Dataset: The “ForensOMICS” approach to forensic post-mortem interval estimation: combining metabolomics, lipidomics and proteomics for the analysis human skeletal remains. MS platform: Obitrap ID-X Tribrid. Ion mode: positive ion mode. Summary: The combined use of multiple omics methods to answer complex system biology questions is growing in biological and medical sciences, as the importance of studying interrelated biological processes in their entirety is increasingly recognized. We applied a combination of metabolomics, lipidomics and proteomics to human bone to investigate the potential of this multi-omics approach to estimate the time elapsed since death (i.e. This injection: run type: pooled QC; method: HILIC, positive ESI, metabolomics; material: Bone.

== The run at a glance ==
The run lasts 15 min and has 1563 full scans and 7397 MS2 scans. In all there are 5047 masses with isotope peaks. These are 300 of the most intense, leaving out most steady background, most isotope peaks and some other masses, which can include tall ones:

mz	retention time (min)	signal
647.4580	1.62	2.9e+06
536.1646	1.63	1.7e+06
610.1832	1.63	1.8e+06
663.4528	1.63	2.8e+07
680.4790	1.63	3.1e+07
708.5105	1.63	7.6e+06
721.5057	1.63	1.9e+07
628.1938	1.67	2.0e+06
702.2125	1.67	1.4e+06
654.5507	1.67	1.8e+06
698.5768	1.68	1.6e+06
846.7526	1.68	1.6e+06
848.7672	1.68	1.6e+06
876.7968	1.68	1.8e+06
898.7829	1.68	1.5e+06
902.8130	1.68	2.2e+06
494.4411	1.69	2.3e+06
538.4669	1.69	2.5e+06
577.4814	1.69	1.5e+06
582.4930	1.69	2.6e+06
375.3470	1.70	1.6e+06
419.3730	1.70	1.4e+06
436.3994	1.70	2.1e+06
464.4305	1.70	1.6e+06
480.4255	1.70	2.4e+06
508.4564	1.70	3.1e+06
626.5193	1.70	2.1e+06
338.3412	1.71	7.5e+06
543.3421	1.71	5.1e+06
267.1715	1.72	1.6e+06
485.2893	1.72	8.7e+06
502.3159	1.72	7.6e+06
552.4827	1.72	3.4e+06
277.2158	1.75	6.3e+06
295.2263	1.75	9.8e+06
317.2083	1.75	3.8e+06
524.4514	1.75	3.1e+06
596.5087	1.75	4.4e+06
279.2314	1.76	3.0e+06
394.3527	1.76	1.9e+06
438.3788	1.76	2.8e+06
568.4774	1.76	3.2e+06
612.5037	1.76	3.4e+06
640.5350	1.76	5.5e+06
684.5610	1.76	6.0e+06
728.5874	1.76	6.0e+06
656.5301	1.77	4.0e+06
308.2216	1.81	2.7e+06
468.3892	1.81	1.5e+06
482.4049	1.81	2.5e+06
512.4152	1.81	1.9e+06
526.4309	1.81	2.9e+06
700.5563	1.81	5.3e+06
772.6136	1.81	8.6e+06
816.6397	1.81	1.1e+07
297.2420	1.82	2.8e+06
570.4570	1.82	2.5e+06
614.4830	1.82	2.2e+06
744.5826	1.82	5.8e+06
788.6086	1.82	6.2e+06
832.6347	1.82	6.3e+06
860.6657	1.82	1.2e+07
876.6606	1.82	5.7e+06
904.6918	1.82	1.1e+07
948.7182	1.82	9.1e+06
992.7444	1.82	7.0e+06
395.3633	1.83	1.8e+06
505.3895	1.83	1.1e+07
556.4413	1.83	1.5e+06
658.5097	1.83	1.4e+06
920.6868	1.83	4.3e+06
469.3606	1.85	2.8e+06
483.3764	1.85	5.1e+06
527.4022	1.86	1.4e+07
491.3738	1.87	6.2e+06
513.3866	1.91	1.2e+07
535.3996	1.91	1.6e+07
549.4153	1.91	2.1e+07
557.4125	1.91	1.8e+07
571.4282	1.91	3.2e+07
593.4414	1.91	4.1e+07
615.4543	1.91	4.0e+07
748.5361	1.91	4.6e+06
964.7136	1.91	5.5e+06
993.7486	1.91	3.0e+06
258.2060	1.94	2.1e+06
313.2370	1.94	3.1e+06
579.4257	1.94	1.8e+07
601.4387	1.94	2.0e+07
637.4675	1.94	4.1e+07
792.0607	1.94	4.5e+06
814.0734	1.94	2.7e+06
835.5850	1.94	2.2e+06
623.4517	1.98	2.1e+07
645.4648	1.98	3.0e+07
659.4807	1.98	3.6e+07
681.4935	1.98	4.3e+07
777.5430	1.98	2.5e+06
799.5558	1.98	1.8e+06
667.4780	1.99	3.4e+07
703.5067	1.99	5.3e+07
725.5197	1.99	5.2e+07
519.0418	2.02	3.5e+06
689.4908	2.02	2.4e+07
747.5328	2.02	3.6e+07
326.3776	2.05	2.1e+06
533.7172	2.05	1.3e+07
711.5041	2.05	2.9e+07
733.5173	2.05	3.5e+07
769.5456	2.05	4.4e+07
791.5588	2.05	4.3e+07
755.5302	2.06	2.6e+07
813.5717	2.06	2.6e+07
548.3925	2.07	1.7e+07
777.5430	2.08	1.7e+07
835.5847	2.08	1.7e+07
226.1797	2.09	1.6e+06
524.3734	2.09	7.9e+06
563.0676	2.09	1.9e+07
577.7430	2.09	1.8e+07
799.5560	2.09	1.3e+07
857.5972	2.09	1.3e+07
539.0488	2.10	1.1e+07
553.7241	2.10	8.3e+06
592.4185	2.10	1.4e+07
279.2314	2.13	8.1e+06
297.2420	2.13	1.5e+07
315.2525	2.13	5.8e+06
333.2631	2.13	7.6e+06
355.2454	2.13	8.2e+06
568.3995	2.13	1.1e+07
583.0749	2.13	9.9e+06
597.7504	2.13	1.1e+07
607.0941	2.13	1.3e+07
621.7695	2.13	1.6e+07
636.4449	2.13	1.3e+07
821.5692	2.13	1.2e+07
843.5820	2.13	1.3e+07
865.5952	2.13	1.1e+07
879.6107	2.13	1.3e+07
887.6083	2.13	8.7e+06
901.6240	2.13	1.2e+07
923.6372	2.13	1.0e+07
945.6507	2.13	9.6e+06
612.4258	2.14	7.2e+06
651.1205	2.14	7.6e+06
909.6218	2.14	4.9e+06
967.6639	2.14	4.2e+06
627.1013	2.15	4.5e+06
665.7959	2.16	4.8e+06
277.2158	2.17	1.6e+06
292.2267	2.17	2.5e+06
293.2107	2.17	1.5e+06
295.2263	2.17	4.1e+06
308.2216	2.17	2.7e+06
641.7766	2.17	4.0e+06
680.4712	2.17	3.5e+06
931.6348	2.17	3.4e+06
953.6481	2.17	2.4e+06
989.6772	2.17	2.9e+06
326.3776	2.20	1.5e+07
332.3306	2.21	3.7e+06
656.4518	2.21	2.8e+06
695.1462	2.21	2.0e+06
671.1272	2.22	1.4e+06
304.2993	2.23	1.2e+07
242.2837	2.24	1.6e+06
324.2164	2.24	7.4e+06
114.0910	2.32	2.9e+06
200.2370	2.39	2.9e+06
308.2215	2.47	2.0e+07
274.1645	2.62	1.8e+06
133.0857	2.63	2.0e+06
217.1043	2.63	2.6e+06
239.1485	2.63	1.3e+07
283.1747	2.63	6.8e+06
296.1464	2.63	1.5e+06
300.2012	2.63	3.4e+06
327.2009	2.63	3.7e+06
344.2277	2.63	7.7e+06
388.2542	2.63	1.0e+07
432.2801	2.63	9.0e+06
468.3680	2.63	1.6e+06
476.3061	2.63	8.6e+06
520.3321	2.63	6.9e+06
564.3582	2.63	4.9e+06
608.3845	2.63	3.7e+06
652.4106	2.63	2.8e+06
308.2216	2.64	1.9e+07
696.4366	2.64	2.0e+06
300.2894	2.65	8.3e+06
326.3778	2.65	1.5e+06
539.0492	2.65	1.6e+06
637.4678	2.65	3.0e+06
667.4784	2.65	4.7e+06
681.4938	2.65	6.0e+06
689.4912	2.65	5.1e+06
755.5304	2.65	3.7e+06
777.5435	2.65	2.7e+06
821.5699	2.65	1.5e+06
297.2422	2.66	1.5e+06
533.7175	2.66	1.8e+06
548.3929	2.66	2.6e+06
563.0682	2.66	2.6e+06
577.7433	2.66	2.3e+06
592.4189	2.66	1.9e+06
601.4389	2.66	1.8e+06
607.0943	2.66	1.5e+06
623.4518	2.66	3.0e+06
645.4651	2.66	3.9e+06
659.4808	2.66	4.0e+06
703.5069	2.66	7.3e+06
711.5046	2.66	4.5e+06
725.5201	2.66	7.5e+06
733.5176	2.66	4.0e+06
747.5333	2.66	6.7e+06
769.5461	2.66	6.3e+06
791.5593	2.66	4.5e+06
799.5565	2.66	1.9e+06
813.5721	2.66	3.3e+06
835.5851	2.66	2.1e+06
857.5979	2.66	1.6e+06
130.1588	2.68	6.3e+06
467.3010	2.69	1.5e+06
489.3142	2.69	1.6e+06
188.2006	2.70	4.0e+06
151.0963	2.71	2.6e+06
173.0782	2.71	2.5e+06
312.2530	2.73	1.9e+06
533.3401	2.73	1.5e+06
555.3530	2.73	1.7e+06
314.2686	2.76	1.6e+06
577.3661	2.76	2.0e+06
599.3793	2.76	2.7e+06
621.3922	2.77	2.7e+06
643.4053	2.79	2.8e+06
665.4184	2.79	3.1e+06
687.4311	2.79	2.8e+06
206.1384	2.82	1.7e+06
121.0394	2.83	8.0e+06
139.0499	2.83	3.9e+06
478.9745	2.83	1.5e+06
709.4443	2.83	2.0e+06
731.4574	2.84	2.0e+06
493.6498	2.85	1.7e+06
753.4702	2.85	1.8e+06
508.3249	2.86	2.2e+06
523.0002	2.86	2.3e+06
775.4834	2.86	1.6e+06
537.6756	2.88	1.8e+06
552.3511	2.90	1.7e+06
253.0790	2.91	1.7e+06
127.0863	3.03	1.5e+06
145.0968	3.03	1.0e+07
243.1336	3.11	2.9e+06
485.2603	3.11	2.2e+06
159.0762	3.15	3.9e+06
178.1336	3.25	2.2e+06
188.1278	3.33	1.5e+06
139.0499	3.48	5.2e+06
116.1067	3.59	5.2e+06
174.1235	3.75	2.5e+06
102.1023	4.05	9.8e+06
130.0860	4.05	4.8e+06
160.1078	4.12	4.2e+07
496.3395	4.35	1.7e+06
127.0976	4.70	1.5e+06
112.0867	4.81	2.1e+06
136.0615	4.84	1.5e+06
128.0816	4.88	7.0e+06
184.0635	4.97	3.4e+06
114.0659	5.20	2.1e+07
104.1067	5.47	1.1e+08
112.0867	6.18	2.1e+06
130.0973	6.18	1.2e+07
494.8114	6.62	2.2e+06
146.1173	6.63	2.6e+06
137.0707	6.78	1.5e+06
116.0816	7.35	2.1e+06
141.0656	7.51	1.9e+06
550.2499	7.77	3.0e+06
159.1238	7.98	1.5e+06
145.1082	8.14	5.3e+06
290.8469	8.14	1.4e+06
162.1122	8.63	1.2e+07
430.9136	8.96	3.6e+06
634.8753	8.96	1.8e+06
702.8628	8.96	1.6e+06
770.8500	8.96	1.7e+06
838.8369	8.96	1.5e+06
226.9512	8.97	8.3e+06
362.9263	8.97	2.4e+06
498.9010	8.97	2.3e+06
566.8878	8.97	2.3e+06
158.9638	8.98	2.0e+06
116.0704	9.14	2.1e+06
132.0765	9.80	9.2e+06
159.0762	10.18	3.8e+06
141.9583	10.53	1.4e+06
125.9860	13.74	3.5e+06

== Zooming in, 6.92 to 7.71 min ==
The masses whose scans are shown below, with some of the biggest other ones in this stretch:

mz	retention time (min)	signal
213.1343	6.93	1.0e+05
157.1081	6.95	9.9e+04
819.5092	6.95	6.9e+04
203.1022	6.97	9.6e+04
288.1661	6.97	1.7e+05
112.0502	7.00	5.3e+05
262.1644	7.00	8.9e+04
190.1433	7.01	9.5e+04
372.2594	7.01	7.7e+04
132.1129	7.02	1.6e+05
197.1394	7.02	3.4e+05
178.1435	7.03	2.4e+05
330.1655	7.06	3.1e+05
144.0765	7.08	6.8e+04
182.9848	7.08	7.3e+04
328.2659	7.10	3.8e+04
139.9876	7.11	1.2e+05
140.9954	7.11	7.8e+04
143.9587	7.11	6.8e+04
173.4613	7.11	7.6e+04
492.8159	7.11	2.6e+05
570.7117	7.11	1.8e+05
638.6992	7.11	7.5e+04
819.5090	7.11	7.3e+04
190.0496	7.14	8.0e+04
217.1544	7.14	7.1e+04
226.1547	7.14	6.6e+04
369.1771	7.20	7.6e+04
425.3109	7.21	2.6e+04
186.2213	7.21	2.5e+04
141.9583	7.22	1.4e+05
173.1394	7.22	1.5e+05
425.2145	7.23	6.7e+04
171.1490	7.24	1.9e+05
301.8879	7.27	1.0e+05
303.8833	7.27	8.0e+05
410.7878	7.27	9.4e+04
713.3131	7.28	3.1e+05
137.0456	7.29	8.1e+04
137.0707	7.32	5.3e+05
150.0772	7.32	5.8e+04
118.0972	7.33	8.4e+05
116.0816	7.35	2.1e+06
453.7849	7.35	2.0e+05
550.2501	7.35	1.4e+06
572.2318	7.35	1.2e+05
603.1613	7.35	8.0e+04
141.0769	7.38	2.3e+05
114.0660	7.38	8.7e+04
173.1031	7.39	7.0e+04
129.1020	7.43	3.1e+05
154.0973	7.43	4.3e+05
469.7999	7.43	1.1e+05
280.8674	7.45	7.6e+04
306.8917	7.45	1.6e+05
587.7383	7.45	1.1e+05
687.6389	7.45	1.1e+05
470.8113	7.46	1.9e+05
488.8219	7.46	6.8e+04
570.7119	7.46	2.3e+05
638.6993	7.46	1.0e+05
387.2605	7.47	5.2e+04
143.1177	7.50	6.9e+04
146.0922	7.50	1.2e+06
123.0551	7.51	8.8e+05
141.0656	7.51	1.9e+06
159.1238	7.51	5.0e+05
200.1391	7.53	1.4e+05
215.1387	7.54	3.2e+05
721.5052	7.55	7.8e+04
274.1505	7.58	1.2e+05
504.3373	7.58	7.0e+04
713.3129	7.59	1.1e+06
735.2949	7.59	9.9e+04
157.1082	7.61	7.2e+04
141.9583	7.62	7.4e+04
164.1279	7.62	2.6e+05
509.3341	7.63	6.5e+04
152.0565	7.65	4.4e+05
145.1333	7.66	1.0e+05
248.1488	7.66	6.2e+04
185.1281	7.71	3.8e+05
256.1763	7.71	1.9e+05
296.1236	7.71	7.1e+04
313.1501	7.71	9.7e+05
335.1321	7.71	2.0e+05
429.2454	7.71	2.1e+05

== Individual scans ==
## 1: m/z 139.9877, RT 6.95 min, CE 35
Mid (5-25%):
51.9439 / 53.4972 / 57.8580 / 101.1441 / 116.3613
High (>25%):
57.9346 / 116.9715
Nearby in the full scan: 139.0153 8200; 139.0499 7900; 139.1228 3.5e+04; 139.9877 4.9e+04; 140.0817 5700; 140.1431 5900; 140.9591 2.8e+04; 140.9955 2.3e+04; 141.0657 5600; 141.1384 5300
Likely inorganic or metal-containing ion. This scan alone may not settle the call. (p = 0.78)

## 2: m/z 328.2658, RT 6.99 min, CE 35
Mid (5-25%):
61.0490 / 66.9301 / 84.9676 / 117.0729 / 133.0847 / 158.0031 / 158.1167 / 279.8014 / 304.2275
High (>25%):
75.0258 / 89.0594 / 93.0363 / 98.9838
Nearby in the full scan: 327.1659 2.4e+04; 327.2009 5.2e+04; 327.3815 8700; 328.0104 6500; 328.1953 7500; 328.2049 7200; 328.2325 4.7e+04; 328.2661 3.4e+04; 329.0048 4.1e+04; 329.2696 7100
Unassigned. The spectrum may be mixed.

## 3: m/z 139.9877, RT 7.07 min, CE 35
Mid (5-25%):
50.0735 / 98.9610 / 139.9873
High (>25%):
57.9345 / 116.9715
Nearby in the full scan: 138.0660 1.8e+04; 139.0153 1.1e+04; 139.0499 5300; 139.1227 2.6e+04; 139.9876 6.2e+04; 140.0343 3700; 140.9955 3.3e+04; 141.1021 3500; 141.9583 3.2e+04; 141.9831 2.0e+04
Likely inorganic or metal-containing ion. (p = 0.80)

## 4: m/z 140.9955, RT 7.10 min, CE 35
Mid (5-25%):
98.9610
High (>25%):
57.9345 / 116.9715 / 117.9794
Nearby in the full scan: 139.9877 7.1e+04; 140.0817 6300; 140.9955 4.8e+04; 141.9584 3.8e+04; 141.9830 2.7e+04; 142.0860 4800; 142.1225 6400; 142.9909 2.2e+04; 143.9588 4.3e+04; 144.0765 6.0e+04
Likely inorganic or metal-containing ion. (p = 0.80)

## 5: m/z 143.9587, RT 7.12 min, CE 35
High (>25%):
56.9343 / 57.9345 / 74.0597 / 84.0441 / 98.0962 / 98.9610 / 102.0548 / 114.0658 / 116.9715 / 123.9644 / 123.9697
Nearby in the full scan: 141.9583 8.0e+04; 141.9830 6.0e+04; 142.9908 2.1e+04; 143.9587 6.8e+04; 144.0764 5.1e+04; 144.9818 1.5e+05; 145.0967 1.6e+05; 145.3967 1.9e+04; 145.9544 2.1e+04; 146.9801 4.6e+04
Likely inorganic or metal-containing ion. This scan alone may not settle the call. (p = 0.78)

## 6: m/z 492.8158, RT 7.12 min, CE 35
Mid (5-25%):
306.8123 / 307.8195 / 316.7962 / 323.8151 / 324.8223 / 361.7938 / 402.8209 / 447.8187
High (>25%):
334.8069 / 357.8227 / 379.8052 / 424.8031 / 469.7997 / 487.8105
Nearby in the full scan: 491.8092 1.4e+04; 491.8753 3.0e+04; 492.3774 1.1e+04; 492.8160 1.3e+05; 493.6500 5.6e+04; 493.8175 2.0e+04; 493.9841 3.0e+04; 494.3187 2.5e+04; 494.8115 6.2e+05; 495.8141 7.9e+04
Likely inorganic or metal-containing ion. (p = 0.80)

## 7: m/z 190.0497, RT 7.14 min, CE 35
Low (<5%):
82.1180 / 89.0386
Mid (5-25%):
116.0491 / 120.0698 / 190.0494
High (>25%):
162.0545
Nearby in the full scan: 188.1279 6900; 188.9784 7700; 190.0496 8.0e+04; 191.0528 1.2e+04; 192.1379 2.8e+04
Losses from the precursor: CO to 162.0545, C2H2O3 to 116.0491. Assigned product ions: 162.0545 C9H8NO2+, 116.0491 C8H6N+. [M+H]+ of C10H7NO3; best candidate, uncertain: Kynurenic acid, O=C(O)c1cc(=O)c2ccccc2[nH]1. (p = 0.64).
Candidates for C10H7NO3 [M+H]+, with the chance of each: Kynurenic acid, O=C(O)c1cc(=O)c2ccccc2[nH]1 0.64 | 8-hydroxy-2-quinolinecarboxylic acid, O=C(O)c1ccc2cccc(O)c2n1 0.05 | not listed 0.31

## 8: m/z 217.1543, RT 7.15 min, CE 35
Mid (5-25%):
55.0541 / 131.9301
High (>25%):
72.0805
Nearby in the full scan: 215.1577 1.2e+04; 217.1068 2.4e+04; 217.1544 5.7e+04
Peaks explained: 72.0805 C4H10N+, 55.0541 C4H7+. [M+H]+ of C10H20N2O3; a weak lead is Valylvaline, CC(C)C(N)C(=O)NC(C(=O)O)C(C)C or something close to it. (p = 0.51) Class: Carboxylic acids and derivatives.

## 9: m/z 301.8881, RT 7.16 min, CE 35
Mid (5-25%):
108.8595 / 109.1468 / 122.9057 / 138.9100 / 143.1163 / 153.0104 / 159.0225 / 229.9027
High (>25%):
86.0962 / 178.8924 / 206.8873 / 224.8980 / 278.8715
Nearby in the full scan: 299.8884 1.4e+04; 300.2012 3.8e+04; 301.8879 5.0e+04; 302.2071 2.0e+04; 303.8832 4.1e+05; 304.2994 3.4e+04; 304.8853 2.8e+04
Likely inorganic or metal-containing ion. (p = 0.80)

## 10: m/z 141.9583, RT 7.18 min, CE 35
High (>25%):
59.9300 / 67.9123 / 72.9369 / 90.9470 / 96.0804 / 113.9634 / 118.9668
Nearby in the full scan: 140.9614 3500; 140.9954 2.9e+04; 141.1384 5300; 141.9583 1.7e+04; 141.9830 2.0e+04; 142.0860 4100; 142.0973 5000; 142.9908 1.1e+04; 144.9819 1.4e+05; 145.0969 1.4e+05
Likely inorganic or metal-containing ion. (p = 0.80) The spectrum may be mixed.

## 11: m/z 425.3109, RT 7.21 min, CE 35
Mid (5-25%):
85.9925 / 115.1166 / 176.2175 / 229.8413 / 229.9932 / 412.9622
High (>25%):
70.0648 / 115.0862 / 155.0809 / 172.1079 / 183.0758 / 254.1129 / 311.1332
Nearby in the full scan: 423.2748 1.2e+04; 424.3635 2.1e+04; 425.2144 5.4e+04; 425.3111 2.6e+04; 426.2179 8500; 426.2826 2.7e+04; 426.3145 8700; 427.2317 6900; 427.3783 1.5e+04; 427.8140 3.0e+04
Tentative formulas, best first: C22H41N4O4+ 0.17. The spectrum may be mixed.

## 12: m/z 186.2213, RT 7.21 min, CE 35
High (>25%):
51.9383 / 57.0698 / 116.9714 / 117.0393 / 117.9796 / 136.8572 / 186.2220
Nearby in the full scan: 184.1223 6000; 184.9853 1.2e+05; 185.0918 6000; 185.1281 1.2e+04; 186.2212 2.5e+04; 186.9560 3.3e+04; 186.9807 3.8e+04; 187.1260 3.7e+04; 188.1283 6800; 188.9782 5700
Ion formula probably C12H28N+. Some main peaks are unassigned, so the spectrum may be mixed.

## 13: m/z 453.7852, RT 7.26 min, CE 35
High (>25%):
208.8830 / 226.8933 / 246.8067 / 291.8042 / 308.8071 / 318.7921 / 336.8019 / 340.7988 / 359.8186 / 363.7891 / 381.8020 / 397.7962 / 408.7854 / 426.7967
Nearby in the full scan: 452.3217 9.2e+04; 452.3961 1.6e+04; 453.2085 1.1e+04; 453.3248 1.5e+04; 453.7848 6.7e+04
Likely inorganic or metal-containing ion. (p = 0.80)

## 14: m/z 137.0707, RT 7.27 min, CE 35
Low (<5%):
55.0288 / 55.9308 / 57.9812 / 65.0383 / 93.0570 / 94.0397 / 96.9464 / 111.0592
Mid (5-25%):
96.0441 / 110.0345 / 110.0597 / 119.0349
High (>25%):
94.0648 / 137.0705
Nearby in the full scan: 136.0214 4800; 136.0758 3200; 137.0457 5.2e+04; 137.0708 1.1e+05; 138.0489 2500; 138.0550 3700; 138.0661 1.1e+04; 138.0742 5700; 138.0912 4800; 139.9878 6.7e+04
Losses from the precursor: HCN to 110.0597, HNCO to 94.0648. Fragments: 110.0597 C6H8NO+, 96.0441 C5H6NO+, 94.0648 C6H8N+. Likely 1-Methylnicotinamide, C[n+]1cccc(C(N)=O)c1 (C7H9N2O, [M]+). (p = 0.84). Class: Pyridines and derivatives.
Candidates for C7H9N2O [M]+, with the chance of each: 1-Methylnicotinamide, C[n+]1cccc(C(N)=O)c1 0.84 | not listed 0.16

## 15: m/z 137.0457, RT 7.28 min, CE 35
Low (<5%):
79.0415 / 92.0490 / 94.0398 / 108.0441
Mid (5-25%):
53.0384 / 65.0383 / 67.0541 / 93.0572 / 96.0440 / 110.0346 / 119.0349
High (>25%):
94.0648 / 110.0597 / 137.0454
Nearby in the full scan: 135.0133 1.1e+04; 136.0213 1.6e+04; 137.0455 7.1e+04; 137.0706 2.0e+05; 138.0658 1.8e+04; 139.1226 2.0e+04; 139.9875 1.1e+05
Peaks explained: 119.0349 C5H3N4+, 110.0346 C4H4N3O+. Ion C5H5N4O+, likely [M+H]+ of C5H4N4O; structure open. The spectrum may be mixed.

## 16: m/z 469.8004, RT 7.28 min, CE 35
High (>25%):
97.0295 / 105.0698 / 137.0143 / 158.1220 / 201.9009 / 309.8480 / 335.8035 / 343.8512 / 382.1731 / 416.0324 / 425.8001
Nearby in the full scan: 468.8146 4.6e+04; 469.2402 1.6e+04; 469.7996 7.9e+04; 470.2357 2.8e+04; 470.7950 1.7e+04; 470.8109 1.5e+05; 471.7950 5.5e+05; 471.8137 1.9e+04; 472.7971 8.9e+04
Likely inorganic or metal-containing ion. This scan alone may not settle the call. (p = 0.78)

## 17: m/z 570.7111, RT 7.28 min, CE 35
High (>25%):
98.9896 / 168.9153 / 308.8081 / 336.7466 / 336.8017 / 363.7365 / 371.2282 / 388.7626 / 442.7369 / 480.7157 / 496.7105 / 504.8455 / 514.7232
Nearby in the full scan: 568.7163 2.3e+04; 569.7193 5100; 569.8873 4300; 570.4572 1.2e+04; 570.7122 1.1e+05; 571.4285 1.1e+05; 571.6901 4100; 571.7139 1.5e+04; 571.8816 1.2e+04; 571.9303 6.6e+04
Likely inorganic or metal-containing ion. (p = 0.65)

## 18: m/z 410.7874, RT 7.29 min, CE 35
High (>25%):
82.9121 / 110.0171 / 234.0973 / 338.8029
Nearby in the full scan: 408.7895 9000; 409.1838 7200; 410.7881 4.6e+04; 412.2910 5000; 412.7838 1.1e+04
Likely inorganic or metal-containing ion. This scan alone may not settle the call. (p = 0.78)

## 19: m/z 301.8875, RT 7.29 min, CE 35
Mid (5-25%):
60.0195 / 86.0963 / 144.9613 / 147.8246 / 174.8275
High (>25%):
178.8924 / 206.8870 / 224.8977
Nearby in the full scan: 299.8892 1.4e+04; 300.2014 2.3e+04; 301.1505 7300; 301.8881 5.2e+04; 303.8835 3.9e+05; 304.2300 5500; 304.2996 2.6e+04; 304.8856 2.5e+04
Likely inorganic or metal-containing ion. (p = 0.80)

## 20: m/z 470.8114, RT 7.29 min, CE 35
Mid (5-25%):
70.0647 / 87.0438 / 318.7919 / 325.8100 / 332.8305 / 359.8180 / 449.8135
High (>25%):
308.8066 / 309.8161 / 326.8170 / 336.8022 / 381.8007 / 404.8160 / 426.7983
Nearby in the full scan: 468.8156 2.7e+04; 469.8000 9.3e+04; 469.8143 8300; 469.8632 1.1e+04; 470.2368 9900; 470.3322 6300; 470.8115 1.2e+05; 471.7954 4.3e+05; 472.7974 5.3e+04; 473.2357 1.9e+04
Likely inorganic or metal-containing ion. (p = 0.80)

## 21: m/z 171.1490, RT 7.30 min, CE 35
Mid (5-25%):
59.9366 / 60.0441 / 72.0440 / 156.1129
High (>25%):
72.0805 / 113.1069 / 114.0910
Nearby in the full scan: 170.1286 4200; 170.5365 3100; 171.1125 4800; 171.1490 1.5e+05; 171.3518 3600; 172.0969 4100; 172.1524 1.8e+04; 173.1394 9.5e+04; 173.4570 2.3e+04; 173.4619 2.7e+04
Fragments: 114.0910 C6H12NO+, 113.1069 C6H13N2+, 72.0805 C4H10N+, 60.0441 C2H6NO+. Ion C9H19N2O+, likely [M+H]+ of C9H18N2O; structure open. (p = 0.88).
Candidates for C9H18N2O [M+H]+, with the chance of each: N-[4-(prop-2-enylamino)butyl]acetamide, C=CCNCCCCNC(C)=O 0.09 | N-[4-(prop-1-en-2-ylamino)butyl]acetamide, C=C(C)NCCCCNC(C)=O 0.05 | not listed 0.86

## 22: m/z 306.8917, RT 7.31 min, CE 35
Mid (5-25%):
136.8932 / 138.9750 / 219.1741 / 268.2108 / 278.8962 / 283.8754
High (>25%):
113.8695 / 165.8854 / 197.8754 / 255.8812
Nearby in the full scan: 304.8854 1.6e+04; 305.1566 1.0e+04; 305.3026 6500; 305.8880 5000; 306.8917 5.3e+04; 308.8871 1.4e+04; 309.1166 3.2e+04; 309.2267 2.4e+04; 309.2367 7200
Likely inorganic or metal-containing ion. (p = 0.80)

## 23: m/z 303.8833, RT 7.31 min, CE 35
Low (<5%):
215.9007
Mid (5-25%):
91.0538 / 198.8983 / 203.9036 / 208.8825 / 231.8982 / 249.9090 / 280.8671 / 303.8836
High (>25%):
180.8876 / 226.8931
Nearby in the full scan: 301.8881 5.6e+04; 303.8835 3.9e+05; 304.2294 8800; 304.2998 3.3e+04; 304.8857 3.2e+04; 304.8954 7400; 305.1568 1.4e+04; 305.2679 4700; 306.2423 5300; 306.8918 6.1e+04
Likely inorganic or metal-containing ion. (p = 0.80)

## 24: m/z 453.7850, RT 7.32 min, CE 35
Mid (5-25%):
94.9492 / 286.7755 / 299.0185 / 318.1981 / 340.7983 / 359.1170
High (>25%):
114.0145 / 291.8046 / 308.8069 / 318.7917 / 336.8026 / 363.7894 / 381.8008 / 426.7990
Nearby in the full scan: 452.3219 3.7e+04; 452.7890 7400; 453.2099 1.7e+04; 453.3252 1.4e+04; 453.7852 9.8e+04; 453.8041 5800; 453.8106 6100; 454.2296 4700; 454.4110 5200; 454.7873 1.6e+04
Likely inorganic or metal-containing ion. (p = 0.80)

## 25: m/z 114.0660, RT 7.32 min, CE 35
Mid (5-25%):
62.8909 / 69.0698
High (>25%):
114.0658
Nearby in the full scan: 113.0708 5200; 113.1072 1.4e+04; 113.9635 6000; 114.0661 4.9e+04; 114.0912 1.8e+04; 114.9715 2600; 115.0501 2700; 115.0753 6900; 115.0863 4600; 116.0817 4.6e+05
Ion formula C4H8N3O+; adduct and structure open. This scan alone may not settle the call.

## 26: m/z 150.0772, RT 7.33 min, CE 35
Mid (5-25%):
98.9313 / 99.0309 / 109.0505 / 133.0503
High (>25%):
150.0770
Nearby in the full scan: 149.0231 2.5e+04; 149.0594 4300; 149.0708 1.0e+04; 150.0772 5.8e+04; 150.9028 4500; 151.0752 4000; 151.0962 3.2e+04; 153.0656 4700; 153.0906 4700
Fragment formulas: 133.0503 C6H5N4+, 109.0505 C4H5N4+. Ion formula C6H8N5+; adduct and structure open. (p = 1.00)

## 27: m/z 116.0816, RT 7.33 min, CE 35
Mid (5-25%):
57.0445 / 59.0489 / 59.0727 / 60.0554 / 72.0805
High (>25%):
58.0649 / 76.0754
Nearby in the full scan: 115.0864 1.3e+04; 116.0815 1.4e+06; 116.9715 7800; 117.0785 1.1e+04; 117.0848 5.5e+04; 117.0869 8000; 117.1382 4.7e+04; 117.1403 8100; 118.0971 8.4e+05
Ion formula C4H10N3O+; adduct and structure open. This scan alone may not settle the call. (p = 0.98).
Candidates for C4H9N3O [M+H]+, with the chance of each: 2-amino-1,4,5,6-tetrahydropyrimidin-6-ol, NC1=NCCC(O)N1 0.31 | 2-(3-oxopropyl)guanidine, NC(N)=NCCC=O 0.03 | not listed 0.66

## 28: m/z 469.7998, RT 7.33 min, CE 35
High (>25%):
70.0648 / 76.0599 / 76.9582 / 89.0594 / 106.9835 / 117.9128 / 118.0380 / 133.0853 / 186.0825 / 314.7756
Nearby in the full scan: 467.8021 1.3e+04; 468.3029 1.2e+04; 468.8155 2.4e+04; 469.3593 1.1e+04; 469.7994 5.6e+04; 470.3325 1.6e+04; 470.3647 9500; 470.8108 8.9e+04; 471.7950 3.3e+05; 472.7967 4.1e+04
Likely inorganic or metal-containing ion. This scan alone may not settle the call. (p = 0.78)

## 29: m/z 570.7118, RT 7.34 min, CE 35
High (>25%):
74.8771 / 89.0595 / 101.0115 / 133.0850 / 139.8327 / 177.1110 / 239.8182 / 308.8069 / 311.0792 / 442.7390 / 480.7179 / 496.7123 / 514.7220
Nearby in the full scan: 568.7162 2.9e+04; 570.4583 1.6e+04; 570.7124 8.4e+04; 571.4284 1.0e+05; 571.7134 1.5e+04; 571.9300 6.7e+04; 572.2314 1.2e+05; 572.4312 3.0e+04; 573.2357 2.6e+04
Likely inorganic or metal-containing ion. (p = 0.65)

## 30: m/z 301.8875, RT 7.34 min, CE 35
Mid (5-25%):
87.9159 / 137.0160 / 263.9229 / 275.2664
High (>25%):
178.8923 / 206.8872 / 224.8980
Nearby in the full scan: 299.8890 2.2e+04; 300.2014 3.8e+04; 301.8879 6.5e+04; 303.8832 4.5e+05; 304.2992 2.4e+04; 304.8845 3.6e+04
Likely inorganic or metal-containing ion. (p = 0.80)

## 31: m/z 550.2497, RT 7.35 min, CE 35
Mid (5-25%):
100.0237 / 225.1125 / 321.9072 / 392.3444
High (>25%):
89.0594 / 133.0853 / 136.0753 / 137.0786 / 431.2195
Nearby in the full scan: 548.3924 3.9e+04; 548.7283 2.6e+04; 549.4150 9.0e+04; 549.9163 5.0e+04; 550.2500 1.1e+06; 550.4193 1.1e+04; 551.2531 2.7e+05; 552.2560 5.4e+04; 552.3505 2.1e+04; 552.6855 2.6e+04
Ion C25H36N5O9+, likely [M+H]+ of C25H35N5O9; structure open. (p = 0.85) Class: Polypeptides. This scan alone may not settle the call.

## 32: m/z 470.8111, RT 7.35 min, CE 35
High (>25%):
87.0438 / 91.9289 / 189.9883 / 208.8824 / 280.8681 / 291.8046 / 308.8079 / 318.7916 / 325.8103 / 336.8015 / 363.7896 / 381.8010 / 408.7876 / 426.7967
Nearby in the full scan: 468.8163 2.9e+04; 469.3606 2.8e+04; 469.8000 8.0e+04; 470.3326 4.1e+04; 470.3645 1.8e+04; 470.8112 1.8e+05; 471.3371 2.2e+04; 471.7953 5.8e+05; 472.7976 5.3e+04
Likely inorganic or metal-containing ion. (p = 0.80)

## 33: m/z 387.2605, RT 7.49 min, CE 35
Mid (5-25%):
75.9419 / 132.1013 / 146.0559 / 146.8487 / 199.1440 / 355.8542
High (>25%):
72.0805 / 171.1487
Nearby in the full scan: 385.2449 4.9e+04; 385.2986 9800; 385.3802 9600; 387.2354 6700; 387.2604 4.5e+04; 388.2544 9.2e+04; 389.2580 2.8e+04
Fragments: 171.1487 C9H19N2O+, 72.0805 C4H10N+. Ion C18H35N4O5+, likely [M+H]+ of C18H34N4O5; structure open. (p = 0.91) Class: Polypeptides.

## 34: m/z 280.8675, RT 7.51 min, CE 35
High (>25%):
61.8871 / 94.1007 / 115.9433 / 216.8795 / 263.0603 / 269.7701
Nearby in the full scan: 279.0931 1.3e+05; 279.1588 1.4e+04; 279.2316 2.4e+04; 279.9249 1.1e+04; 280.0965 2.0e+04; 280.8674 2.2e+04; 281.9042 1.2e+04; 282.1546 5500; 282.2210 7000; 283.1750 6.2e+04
Likely inorganic or metal-containing ion. (p = 0.65)

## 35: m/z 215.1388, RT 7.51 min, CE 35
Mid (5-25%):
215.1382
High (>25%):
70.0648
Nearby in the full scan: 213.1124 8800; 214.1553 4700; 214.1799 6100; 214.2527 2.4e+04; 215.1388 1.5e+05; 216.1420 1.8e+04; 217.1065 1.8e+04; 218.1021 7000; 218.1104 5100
Ion formula C10H19N2O3+; adduct and structure open. (p = 0.95) Class: Carboxylic acids and derivatives.

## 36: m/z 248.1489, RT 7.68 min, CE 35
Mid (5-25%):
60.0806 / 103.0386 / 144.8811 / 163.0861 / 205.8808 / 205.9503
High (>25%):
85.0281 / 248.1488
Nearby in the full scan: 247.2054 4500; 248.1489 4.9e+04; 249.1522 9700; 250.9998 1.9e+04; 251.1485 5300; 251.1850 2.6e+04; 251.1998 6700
Assigned product ions: 103.0386 C4H7O3+, 85.0281 C4H5O2+, 60.0806 C3H10N+. acylcarnitine; CAR 4:0;O; C11H21NO5; [M+H]+. Only the carbons, unsaturation and extra oxygens of the chain are known.

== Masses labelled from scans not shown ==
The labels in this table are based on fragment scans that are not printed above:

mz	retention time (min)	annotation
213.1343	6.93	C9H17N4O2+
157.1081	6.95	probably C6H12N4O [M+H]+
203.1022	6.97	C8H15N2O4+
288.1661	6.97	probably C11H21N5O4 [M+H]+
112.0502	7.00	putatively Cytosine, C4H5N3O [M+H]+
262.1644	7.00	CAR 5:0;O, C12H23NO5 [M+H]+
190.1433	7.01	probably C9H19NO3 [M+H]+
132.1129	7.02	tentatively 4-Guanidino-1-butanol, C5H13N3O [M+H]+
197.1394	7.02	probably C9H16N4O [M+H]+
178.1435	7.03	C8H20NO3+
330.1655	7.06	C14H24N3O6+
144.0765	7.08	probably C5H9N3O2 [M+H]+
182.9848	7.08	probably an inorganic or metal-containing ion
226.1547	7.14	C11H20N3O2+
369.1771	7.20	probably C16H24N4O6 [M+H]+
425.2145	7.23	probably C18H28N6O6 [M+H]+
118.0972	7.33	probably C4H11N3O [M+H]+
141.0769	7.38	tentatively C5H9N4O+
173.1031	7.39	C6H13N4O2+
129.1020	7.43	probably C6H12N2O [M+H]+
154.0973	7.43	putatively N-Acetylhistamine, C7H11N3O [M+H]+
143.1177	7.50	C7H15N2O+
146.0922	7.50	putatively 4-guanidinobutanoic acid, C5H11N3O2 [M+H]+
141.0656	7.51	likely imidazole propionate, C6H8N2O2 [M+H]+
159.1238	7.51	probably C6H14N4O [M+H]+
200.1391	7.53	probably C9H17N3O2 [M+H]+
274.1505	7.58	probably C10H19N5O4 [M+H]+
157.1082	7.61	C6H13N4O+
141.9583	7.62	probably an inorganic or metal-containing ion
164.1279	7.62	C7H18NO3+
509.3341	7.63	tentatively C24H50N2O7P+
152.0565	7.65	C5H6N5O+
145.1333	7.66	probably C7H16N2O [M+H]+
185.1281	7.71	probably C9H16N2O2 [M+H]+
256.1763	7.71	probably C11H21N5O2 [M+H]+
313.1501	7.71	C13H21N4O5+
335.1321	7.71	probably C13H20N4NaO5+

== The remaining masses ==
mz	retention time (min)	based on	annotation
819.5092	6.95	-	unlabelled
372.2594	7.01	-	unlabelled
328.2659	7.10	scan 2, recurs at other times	unlabelled (perhaps background, or a peak's tail)
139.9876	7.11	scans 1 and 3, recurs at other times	probably an inorganic or metal-containing ion (perhaps background, or a peak's tail)
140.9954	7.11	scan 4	probably an inorganic or metal-containing ion
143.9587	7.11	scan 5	probably an inorganic or metal-containing ion
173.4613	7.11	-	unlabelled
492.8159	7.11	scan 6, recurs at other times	probably an inorganic or metal-containing ion (perhaps background, or a peak's tail)
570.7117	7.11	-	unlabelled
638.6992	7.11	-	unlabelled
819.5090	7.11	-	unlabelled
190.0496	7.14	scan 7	tentatively Kynurenic acid, C10H7NO3 [M+H]+
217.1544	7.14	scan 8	tentatively Valylvaline or an isomer, C10H20N2O3 [M+H]+
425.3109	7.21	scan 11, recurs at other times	unlabelled (perhaps background, or a peak's tail)
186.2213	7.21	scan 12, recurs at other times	tentatively C12H28N+ (the spectrum may be mixed) (perhaps background, or a peak's tail)
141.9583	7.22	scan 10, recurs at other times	probably an inorganic or metal-containing ion (perhaps background, or a peak's tail)
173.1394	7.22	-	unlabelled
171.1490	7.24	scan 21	probably C9H18N2O [M+H]+
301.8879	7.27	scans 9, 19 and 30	probably an inorganic or metal-containing ion
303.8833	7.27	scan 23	probably an inorganic or metal-containing ion
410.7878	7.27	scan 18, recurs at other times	probably an inorganic or metal-containing ion (perhaps background, or a peak's tail)
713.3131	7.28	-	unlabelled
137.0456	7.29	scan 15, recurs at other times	probably C5H4N4O [M+H]+ (the spectrum may be mixed) (perhaps background, or a peak's tail)
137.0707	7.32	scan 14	likely 1-Methylnicotinamide, C7H9N2O [M]+
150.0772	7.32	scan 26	C6H8N5+
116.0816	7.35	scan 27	probably C4H10N3O+
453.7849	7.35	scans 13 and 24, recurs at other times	probably an inorganic or metal-containing ion (perhaps background, or a peak's tail)
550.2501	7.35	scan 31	probably C25H35N5O9 [M+H]+
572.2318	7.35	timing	probably [M+Na]+ of the molecule that gives 550.2501 (C25H35N5O9)
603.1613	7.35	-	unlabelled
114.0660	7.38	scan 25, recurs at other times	probably C4H8N3O+ (perhaps background, or a peak's tail)
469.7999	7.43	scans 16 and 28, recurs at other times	probably an inorganic or metal-containing ion (perhaps background, or a peak's tail)
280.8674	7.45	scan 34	probably an inorganic or metal-containing ion
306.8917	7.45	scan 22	probably an inorganic or metal-containing ion
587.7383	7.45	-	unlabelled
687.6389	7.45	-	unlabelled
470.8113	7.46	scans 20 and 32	probably an inorganic or metal-containing ion
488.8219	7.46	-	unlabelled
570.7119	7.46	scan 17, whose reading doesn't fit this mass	unlabelled
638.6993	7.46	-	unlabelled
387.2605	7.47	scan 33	probably C18H34N4O5 [M+H]+
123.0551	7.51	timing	probably [M+H-H2O]+ of the molecule that gives 141.0656 (likely imidazole propionate)
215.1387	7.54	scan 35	C10H19N2O3+
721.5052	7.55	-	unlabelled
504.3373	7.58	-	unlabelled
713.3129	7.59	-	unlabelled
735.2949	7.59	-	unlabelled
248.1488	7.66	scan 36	CAR 4:0;O, C11H21NO5 [M+H]+
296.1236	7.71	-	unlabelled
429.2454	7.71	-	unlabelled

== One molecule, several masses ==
- At 7.35 min, 2 masses probably come from one molecule, C25H35N5O9: 550.2501 [M+H]+ and 572.2318 [M+Na]+.
- At 7.51 min, 2 masses probably come from one molecule, likely imidazole propionate (C6H8N2O2): 141.0656 [M+H]+ and 123.0551 [M+H-H2O]+.